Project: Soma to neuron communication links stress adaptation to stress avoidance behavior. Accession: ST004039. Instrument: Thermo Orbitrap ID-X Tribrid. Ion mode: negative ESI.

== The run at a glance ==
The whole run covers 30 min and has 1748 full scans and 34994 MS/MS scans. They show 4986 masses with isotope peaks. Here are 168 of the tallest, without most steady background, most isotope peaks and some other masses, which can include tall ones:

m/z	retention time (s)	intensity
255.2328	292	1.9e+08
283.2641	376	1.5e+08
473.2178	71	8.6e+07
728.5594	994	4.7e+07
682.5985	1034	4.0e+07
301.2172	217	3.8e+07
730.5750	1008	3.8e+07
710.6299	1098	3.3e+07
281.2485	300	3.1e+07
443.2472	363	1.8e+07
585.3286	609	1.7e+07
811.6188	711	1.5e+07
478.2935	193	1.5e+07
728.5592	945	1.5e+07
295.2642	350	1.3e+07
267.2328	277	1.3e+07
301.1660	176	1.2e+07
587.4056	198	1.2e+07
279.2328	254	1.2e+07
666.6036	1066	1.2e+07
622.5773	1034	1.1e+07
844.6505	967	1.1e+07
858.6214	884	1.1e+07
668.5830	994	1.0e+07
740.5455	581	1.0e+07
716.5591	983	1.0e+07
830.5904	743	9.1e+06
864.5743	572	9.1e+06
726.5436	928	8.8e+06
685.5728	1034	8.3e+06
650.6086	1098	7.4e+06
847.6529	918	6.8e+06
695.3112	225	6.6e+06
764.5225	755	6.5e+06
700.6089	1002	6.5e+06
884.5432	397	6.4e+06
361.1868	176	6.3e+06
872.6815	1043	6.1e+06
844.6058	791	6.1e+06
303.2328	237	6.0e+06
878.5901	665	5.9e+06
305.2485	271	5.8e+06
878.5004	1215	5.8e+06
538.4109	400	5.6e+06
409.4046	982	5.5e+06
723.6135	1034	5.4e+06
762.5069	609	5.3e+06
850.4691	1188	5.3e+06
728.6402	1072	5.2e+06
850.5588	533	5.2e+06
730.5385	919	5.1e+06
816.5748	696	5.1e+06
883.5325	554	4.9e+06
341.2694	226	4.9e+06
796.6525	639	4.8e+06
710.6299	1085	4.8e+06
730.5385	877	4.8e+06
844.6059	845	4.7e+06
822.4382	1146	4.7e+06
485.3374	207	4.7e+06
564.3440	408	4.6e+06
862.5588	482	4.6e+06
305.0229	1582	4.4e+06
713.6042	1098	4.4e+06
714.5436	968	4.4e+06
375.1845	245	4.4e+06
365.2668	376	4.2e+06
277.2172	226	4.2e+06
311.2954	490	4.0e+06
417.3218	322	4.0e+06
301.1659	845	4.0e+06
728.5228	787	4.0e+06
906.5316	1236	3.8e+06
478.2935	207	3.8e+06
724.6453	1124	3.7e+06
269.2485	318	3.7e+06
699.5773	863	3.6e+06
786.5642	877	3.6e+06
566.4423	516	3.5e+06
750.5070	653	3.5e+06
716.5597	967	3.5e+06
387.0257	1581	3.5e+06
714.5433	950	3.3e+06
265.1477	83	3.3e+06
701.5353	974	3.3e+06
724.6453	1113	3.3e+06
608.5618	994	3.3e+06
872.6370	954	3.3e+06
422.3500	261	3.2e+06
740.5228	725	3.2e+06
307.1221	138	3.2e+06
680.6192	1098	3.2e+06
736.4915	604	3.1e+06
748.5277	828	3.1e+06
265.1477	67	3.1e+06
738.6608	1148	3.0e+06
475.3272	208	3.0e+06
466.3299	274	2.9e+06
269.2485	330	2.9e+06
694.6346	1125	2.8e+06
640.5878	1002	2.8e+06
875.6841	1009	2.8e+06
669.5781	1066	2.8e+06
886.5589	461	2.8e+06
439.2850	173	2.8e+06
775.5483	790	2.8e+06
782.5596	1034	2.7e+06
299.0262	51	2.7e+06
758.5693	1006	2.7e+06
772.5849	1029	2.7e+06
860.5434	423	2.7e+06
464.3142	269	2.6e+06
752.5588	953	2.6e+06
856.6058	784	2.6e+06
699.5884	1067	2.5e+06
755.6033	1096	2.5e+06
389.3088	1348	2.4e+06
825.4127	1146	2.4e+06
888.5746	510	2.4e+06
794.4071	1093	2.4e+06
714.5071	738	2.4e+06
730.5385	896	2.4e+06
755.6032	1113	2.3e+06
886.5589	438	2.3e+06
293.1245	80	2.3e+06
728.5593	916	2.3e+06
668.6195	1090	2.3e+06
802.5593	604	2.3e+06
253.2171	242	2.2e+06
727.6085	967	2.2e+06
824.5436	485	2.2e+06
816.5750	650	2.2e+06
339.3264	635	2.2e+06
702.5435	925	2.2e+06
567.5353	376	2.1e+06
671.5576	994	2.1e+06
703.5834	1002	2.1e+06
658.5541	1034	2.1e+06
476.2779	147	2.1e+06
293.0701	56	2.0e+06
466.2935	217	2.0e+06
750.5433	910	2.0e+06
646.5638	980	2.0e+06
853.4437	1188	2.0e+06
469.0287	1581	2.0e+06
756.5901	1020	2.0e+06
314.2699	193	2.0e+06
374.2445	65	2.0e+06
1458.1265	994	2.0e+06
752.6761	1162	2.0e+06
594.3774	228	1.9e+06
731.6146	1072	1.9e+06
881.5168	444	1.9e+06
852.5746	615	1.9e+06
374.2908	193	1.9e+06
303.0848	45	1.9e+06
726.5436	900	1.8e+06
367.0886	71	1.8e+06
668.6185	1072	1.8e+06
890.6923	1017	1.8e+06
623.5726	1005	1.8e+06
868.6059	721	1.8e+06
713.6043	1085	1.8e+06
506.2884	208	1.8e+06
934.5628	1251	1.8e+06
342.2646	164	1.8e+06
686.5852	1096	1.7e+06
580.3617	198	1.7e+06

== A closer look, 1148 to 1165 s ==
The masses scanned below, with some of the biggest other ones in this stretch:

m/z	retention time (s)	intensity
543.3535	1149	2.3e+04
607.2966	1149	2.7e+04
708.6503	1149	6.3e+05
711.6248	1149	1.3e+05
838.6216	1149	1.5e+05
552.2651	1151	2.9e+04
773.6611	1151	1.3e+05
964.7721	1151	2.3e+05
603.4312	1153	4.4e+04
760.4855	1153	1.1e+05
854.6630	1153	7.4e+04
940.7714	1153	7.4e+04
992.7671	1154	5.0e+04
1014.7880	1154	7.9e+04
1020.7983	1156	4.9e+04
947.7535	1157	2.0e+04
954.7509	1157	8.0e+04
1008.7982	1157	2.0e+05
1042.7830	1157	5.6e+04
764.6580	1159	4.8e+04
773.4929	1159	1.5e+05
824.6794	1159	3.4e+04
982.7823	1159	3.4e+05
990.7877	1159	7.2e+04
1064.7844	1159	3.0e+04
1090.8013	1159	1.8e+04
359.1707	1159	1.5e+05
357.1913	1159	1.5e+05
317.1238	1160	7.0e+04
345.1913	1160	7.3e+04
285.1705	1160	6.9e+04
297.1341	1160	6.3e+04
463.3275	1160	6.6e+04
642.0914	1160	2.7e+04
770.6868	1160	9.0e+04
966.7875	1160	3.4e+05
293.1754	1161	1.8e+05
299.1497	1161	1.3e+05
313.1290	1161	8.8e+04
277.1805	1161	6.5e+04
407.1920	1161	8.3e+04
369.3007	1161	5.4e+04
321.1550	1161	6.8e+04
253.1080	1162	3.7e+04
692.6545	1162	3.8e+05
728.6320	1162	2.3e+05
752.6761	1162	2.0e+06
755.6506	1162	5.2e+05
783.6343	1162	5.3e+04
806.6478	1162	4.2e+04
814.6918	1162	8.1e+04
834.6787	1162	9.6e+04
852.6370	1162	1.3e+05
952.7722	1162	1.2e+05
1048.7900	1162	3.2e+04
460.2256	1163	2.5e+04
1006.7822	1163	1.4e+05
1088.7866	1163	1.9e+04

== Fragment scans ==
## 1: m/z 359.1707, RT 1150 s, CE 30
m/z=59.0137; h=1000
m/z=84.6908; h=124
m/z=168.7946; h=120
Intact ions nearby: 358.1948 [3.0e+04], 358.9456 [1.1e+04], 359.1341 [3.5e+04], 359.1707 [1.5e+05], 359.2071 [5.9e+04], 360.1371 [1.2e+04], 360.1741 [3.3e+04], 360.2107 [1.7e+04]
The ion is C17H27O8-. A better scan would help confirm this.
Annotated peaks:
  59.0137 C2H3O2-

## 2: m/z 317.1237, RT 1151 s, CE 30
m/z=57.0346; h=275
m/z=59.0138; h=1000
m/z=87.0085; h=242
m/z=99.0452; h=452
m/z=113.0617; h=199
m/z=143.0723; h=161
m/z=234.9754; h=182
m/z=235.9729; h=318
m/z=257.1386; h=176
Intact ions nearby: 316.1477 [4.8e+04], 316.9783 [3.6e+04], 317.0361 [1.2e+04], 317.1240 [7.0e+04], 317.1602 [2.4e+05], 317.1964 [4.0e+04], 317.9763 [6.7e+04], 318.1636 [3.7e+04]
The ion is C14H21O8-. A better scan would help confirm this. The spectrum may be mixed.
Annotated peaks:
  57.0346 C3H5O-
  59.0138 C2H3O2-
  87.0085 C3H3O3-
  99.0452 C5H7O2-
  113.0617 C6H9O2-
  143.0723 C7H11O3- loss of C7H10O5

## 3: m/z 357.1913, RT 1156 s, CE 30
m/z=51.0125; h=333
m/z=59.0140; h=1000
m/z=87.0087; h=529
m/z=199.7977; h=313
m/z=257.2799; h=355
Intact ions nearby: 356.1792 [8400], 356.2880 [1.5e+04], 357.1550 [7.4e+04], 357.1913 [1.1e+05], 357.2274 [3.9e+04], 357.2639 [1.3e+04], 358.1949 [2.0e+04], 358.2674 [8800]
The ion is C18H29O7-.
Annotated peaks:
  59.0140 C2H3O2-
  87.0087 C3H3O3-

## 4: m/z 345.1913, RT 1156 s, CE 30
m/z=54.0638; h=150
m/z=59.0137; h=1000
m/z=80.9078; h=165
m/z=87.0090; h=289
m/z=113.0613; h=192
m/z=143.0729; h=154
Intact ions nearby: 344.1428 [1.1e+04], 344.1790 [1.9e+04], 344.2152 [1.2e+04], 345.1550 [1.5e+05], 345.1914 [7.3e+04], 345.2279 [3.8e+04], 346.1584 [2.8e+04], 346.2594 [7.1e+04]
The ion is C17H29O7-.
Annotated peaks:
  59.0137 C2H3O2-
  87.0090 C3H3O3-
  113.0613 C6H9O2-

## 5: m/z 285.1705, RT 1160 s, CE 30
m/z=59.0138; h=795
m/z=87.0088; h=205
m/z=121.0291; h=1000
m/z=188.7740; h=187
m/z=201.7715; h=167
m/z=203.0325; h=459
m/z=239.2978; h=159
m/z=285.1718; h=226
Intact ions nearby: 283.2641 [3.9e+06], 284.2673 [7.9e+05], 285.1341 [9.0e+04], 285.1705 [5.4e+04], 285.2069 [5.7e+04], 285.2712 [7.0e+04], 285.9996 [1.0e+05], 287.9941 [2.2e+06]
Best ion formula, uncertain: C15H25O5-. The spectrum may be mixed.
Annotated peaks:
  59.0138 C2H3O2-
  87.0088 C3H3O3- loss of C12H22O2
  121.0291 C7H5O2-
  285.1718 C15H25O5- precursor

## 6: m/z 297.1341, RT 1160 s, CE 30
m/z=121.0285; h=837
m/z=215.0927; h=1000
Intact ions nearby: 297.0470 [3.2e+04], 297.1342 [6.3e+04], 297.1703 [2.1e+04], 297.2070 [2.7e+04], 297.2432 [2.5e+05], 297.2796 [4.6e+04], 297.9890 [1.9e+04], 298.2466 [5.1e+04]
The ion is C15H21O6-. A better scan would help confirm this. The spectrum may be mixed.
Annotated peaks:
  215.0927 C10H15O5- loss of C5H6O

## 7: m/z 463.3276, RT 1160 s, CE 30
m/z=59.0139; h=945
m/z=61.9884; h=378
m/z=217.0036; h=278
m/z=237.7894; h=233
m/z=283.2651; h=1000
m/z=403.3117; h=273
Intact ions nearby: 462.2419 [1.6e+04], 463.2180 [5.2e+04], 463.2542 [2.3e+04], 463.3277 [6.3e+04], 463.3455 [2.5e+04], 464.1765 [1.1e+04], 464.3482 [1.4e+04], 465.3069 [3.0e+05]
Best ion formula, uncertain: C24H47O8-. This ion alone may not settle the call. The spectrum may be mixed.
Annotated peaks:
  59.0139 C2H3O2-
  283.2651 C18H35O2- loss of C6H12O6

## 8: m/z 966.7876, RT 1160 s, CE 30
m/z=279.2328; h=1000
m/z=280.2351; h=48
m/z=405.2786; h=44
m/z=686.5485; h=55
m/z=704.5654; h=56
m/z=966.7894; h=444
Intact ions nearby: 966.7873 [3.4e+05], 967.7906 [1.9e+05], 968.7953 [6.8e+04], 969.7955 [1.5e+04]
[M-H]- of C57H110NO8P; a weak lead is CCCCCC=CCC=CCCCCCCCC(=O)OC(COCCCCCCCCCCCCCCCCCC)COP(=O)(O)OCCNC(=O)CCCCCCCCCCCCCCC or something close to it.
Annotated peaks:
  279.2328 C18H31O2-
  686.5485 C39H77NO6P-
  966.7894 C57H109NO8P- precursor
Ranked candidates for C57H110NO8P [M-H]-:
  CCCCCC=CCC=CCCCCCCCC(=O)OC(COCCCCCCCCCCCCCCCCCC)COP(=O)(O)OCCNC(=O)CCCCCCCCCCCCCCC (28%)
  CCCCCCC=CC=CCCCCCCCC(=O)OC(COCCCCCCCCCCCCCCCC)COP(=O)(O)OCCNC(=O)CCCCCCCCCCCCCCCCC (4%)
  CCCCCC=CCC=CCCCCCCCC(=O)OC(COCCCCCCCCCCCCCCCCCCCC)COP(=O)(O)OCCNC(=O)CCCCCCCCCCCCC (3%)
  other (65%)

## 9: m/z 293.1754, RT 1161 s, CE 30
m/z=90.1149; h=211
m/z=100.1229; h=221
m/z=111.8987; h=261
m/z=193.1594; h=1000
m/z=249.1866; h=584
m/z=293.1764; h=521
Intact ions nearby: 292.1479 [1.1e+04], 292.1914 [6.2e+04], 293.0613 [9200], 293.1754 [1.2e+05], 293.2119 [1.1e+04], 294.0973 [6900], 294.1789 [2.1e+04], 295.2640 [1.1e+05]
Likely formula C17H26O4 ([M-H]-, ion C17H25O4-).
Annotated peaks:
  193.1594 C13H21O- loss of C4H4O3
  249.1866 C16H25O2- loss of CO2
  293.1764 C17H25O4- precursor

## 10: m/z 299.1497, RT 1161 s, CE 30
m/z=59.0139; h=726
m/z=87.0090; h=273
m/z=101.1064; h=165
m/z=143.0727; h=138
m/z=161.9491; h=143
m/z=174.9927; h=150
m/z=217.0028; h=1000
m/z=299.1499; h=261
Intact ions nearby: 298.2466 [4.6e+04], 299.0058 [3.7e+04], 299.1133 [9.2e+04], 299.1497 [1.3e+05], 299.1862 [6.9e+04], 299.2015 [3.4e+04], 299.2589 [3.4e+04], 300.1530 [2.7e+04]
Best ion formula, uncertain: C15H23O6-. This ion alone may not settle the call. The spectrum may be mixed.

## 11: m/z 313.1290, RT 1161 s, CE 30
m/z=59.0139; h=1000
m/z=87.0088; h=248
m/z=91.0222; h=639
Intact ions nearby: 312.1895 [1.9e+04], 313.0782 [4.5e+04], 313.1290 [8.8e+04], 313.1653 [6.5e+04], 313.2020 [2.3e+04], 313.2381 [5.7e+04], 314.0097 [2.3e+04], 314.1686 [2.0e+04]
The ion is C15H21O7-. This ion alone may not settle the call.
Annotated peaks:
  59.0139 C2H3O2-
  87.0088 C3H3O3-

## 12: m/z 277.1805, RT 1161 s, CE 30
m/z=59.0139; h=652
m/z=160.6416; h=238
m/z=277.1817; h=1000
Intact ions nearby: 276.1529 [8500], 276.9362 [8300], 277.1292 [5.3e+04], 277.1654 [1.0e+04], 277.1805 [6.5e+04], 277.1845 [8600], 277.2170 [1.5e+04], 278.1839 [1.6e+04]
The ion is C17H25O3-. A better scan would help confirm this. The spectrum may be mixed.
Annotated peaks:
  59.0139 C2H3O2-
  277.1817 C17H25O3- precursor

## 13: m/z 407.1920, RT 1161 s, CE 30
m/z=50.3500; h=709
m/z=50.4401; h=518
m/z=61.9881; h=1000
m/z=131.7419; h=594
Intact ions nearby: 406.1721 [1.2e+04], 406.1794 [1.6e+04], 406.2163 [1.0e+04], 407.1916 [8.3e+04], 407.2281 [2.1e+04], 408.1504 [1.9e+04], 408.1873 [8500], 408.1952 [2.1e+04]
Best ion formula, uncertain: C18H31O10-. A better scan would help confirm this. Much of the strong signal is not assigned to this ion.

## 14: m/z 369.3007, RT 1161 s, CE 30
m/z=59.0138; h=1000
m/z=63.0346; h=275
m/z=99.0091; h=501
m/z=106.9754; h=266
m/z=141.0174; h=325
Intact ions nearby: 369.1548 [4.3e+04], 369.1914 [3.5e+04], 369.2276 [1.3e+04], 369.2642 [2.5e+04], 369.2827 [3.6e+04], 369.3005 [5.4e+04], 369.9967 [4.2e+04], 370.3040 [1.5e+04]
Best ion formula, uncertain: C22H41O4-. The spectrum may be mixed.
Annotated peaks:
  59.0138 C2H3O2-
  99.0091 C4H3O3-

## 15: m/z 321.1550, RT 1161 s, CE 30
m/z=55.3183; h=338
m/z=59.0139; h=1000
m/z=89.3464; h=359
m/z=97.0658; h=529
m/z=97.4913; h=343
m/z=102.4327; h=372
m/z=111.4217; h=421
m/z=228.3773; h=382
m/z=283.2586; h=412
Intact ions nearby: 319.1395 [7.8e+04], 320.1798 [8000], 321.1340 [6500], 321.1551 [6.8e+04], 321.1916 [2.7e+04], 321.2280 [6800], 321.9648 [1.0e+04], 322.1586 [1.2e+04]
Best ion formula, uncertain: C14H25O8-. A better scan would help confirm this. Much of the strong signal is not assigned to this ion.

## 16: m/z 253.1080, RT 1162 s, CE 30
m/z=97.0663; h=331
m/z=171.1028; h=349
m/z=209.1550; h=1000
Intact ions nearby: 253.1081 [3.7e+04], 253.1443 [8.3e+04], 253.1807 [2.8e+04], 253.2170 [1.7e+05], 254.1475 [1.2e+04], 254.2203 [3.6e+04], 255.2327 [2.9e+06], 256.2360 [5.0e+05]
Best ion formula, uncertain: C13H17O5-. This ion alone may not settle the call. The spectrum may be mixed.

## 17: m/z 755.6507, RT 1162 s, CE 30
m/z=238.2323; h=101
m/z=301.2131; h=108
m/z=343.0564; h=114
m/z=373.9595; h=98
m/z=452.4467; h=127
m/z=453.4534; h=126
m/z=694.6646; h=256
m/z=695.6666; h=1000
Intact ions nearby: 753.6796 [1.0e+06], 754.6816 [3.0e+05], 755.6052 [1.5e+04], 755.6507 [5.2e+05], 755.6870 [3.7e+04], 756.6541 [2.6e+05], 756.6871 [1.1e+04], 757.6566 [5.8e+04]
Candidate ion formulas, none certain: C44H87N2O7-, score 0.76. If right, neutral C42H84N2O5, [M+CH3COO]-. If C44H87N2O7-: assigned product ions: 452.4467 C29H58NO2-, 301.2131 C15H29N2O4-.

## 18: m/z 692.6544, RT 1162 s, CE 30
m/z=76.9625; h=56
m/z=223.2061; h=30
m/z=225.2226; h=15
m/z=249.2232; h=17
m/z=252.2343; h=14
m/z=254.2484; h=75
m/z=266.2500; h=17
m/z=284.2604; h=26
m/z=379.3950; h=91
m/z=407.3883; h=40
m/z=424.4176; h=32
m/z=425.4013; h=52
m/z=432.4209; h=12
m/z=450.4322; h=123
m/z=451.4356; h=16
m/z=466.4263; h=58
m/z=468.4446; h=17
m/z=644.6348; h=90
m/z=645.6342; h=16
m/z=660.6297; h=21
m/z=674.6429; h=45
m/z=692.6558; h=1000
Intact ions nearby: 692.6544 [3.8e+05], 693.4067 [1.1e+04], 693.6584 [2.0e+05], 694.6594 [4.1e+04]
Likely formula C44H87NO4 ([M-H]-, ion C44H86NO4-).
Annotated peaks:
  223.2061 C15H27O-
  225.2226 C15H29O-
  249.2232 C17H29O-
  254.2484 C16H32NO-
  284.2604 C17H34NO2-
  379.3950 C26H51O-
  407.3883 C27H51O2-
  432.4209 C29H54NO-
  450.4322 C29H56NO2-
  466.4263 C29H56NO3-
  644.6348 C43H82NO2- loss of CH4O2
  660.6297 C43H82NO3- loss of CH4O
  692.6558 C44H86NO4- precursor

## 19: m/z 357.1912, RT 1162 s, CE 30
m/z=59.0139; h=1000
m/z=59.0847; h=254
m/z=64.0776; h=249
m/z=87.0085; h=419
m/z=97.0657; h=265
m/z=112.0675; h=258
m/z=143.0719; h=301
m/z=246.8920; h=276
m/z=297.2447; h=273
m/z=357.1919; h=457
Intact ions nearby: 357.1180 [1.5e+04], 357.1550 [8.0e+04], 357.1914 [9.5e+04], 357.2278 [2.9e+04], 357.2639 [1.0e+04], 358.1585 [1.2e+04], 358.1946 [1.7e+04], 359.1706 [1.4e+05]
The ion is C18H29O7-.
Annotated peaks:
  59.0139 C2H3O2-
  87.0085 C3H3O3-
  97.0657 C6H9O-
  143.0719 C7H11O3-
  357.1919 C18H29O7- precursor

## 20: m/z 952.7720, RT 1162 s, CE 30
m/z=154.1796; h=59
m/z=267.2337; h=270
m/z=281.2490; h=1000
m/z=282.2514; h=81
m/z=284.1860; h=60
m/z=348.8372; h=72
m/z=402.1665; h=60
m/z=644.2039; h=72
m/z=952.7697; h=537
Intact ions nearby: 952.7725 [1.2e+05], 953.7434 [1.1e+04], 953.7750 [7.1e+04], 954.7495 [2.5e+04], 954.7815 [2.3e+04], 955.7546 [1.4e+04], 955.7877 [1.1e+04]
Best ion formula, uncertain: C56H107NO8P-.
Annotated peaks:
  267.2337 C17H31O2-
  281.2490 C18H33O2-
  284.1860 C15H26NO4-
  952.7697 C56H107NO8P- precursor

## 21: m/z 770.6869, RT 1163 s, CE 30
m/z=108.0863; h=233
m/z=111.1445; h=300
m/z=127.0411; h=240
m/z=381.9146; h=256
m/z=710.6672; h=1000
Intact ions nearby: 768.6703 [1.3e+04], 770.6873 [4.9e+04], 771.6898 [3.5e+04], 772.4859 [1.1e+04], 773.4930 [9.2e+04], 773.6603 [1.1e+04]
Best ion formula, uncertain: C46H92NO7-.

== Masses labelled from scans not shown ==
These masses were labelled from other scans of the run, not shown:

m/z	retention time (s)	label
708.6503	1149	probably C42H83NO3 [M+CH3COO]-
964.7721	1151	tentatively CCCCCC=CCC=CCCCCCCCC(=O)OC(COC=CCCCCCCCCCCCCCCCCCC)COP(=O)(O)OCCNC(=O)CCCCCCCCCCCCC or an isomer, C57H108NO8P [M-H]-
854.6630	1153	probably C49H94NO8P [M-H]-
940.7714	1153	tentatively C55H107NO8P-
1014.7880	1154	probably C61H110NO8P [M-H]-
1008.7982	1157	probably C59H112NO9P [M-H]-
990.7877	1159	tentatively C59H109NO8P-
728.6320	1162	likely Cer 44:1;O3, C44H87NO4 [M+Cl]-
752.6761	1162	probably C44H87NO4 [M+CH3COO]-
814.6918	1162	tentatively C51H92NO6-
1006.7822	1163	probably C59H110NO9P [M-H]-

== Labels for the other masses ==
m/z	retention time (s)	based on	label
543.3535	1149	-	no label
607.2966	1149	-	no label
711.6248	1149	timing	probably [M+NO3]- of the molecule that gives 708.6503 (C42H83NO3)
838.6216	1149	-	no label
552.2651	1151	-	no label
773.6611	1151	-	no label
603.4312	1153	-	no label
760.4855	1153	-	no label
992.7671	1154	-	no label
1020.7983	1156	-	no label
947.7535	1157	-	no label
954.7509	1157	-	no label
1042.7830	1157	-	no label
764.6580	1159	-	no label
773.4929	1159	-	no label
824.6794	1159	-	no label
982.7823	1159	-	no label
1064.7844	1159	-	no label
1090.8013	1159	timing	probably [M-H+CH3COONa]- of the molecule that gives 1008.7982 (C59H112NO9P)
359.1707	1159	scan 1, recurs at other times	probably C17H27O8- (perhaps background, or a peak's tail)
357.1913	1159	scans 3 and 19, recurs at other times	C18H29O7- (perhaps background, or a peak's tail)
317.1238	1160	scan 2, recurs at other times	probably C14H21O8- (the spectrum may be mixed) (perhaps background, or a peak's tail)
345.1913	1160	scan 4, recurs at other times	C17H29O7- (perhaps background, or a peak's tail)
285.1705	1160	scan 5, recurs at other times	tentatively C15H25O5- (the spectrum may be mixed) (perhaps background, or a peak's tail)
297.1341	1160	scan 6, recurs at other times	probably C15H21O6- (the spectrum may be mixed) (perhaps background, or a peak's tail)
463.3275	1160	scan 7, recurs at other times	tentatively C24H47O8- (the spectrum may be mixed) (perhaps background, or a peak's tail)
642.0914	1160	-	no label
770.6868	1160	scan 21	tentatively C46H92NO7-
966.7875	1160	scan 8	tentatively CCCCCC=CCC=CCCCCCCCC(=O)OC(COCCCCCCCCCCCCCCCCCC)COP(=O)(O)OCCNC(=O)CCCCCCCCCCCCCCC or an isomer, C57H110NO8P [M-H]-
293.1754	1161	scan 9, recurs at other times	probably C17H26O4 [M-H]- (perhaps background, or a peak's tail)
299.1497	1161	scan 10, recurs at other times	tentatively C15H23O6- (the spectrum may be mixed) (perhaps background, or a peak's tail)
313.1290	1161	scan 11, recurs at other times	probably C15H21O7- (perhaps background, or a peak's tail)
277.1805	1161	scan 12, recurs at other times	probably C17H25O3- (the spectrum may be mixed) (perhaps background, or a peak's tail)
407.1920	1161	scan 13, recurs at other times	tentatively C18H31O10- (the spectrum may be mixed) (perhaps background, or a peak's tail)
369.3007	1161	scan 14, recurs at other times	tentatively C22H41O4- (the spectrum may be mixed) (perhaps background, or a peak's tail)
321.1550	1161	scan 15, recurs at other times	tentatively C14H25O8- (the spectrum may be mixed) (perhaps background, or a peak's tail)
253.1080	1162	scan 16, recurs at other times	tentatively C13H17O5- (the spectrum may be mixed) (perhaps background, or a peak's tail)
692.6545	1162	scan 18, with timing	probably [M-H]- of the molecule that gives 728.6320 (likely Cer 44:1;O3)
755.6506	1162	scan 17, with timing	probably [M+NO3]- of the molecule that gives 728.6320 (likely Cer 44:1;O3)
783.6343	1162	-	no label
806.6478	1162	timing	probably [M+CF3COO]- of the molecule that gives 728.6320 (likely Cer 44:1;O3)
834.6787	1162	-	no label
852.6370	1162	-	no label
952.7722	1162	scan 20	tentatively C56H107NO8P-
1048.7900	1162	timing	probably [M-H+CH3COONa]- of the molecule that gives 966.7875 (C57H110NO8P)
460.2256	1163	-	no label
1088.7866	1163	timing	probably [M-H+CH3COONa]- of the molecule that gives 1006.7822 (C59H110NO9P)

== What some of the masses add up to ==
- At 1149 s, 2 masses probably come from one molecule, C42H83NO3: 708.6503 [M+CH3COO]- and 711.6248 [M+NO3]-.
- At 1157 s, 2 masses probably come from one molecule, C59H112NO9P: 1008.7982 [M-H]- and 1090.8013 [M-H+CH3COONa]-.
- At 1160 s, 2 masses probably come from one molecule, tentatively CCCCCC=CCC=CCCCCCCCC(=O)OC(COCCCCCCCCCCCCCCCCCC)COP(=O)(O)OCCNC(=O)CCCCCCCCCCCCCCC or an isomer (C57H110NO8P): 966.7875 [M-H]- and 1048.7900 [M-H+CH3COONa]-.
- At 1162 s, 4 masses probably come from one molecule, likely Cer 44:1;O3 (C44H87NO4): 728.6320 [M+Cl]-, 692.6545 [M-H]-, 755.6506 [M+NO3]- and 806.6478 [M+CF3COO]-.
- At 1163 s, 2 masses probably come from one molecule, C59H110NO9P: 1006.7822 [M-H]- and 1088.7866 [M-H+CH3COONa]-.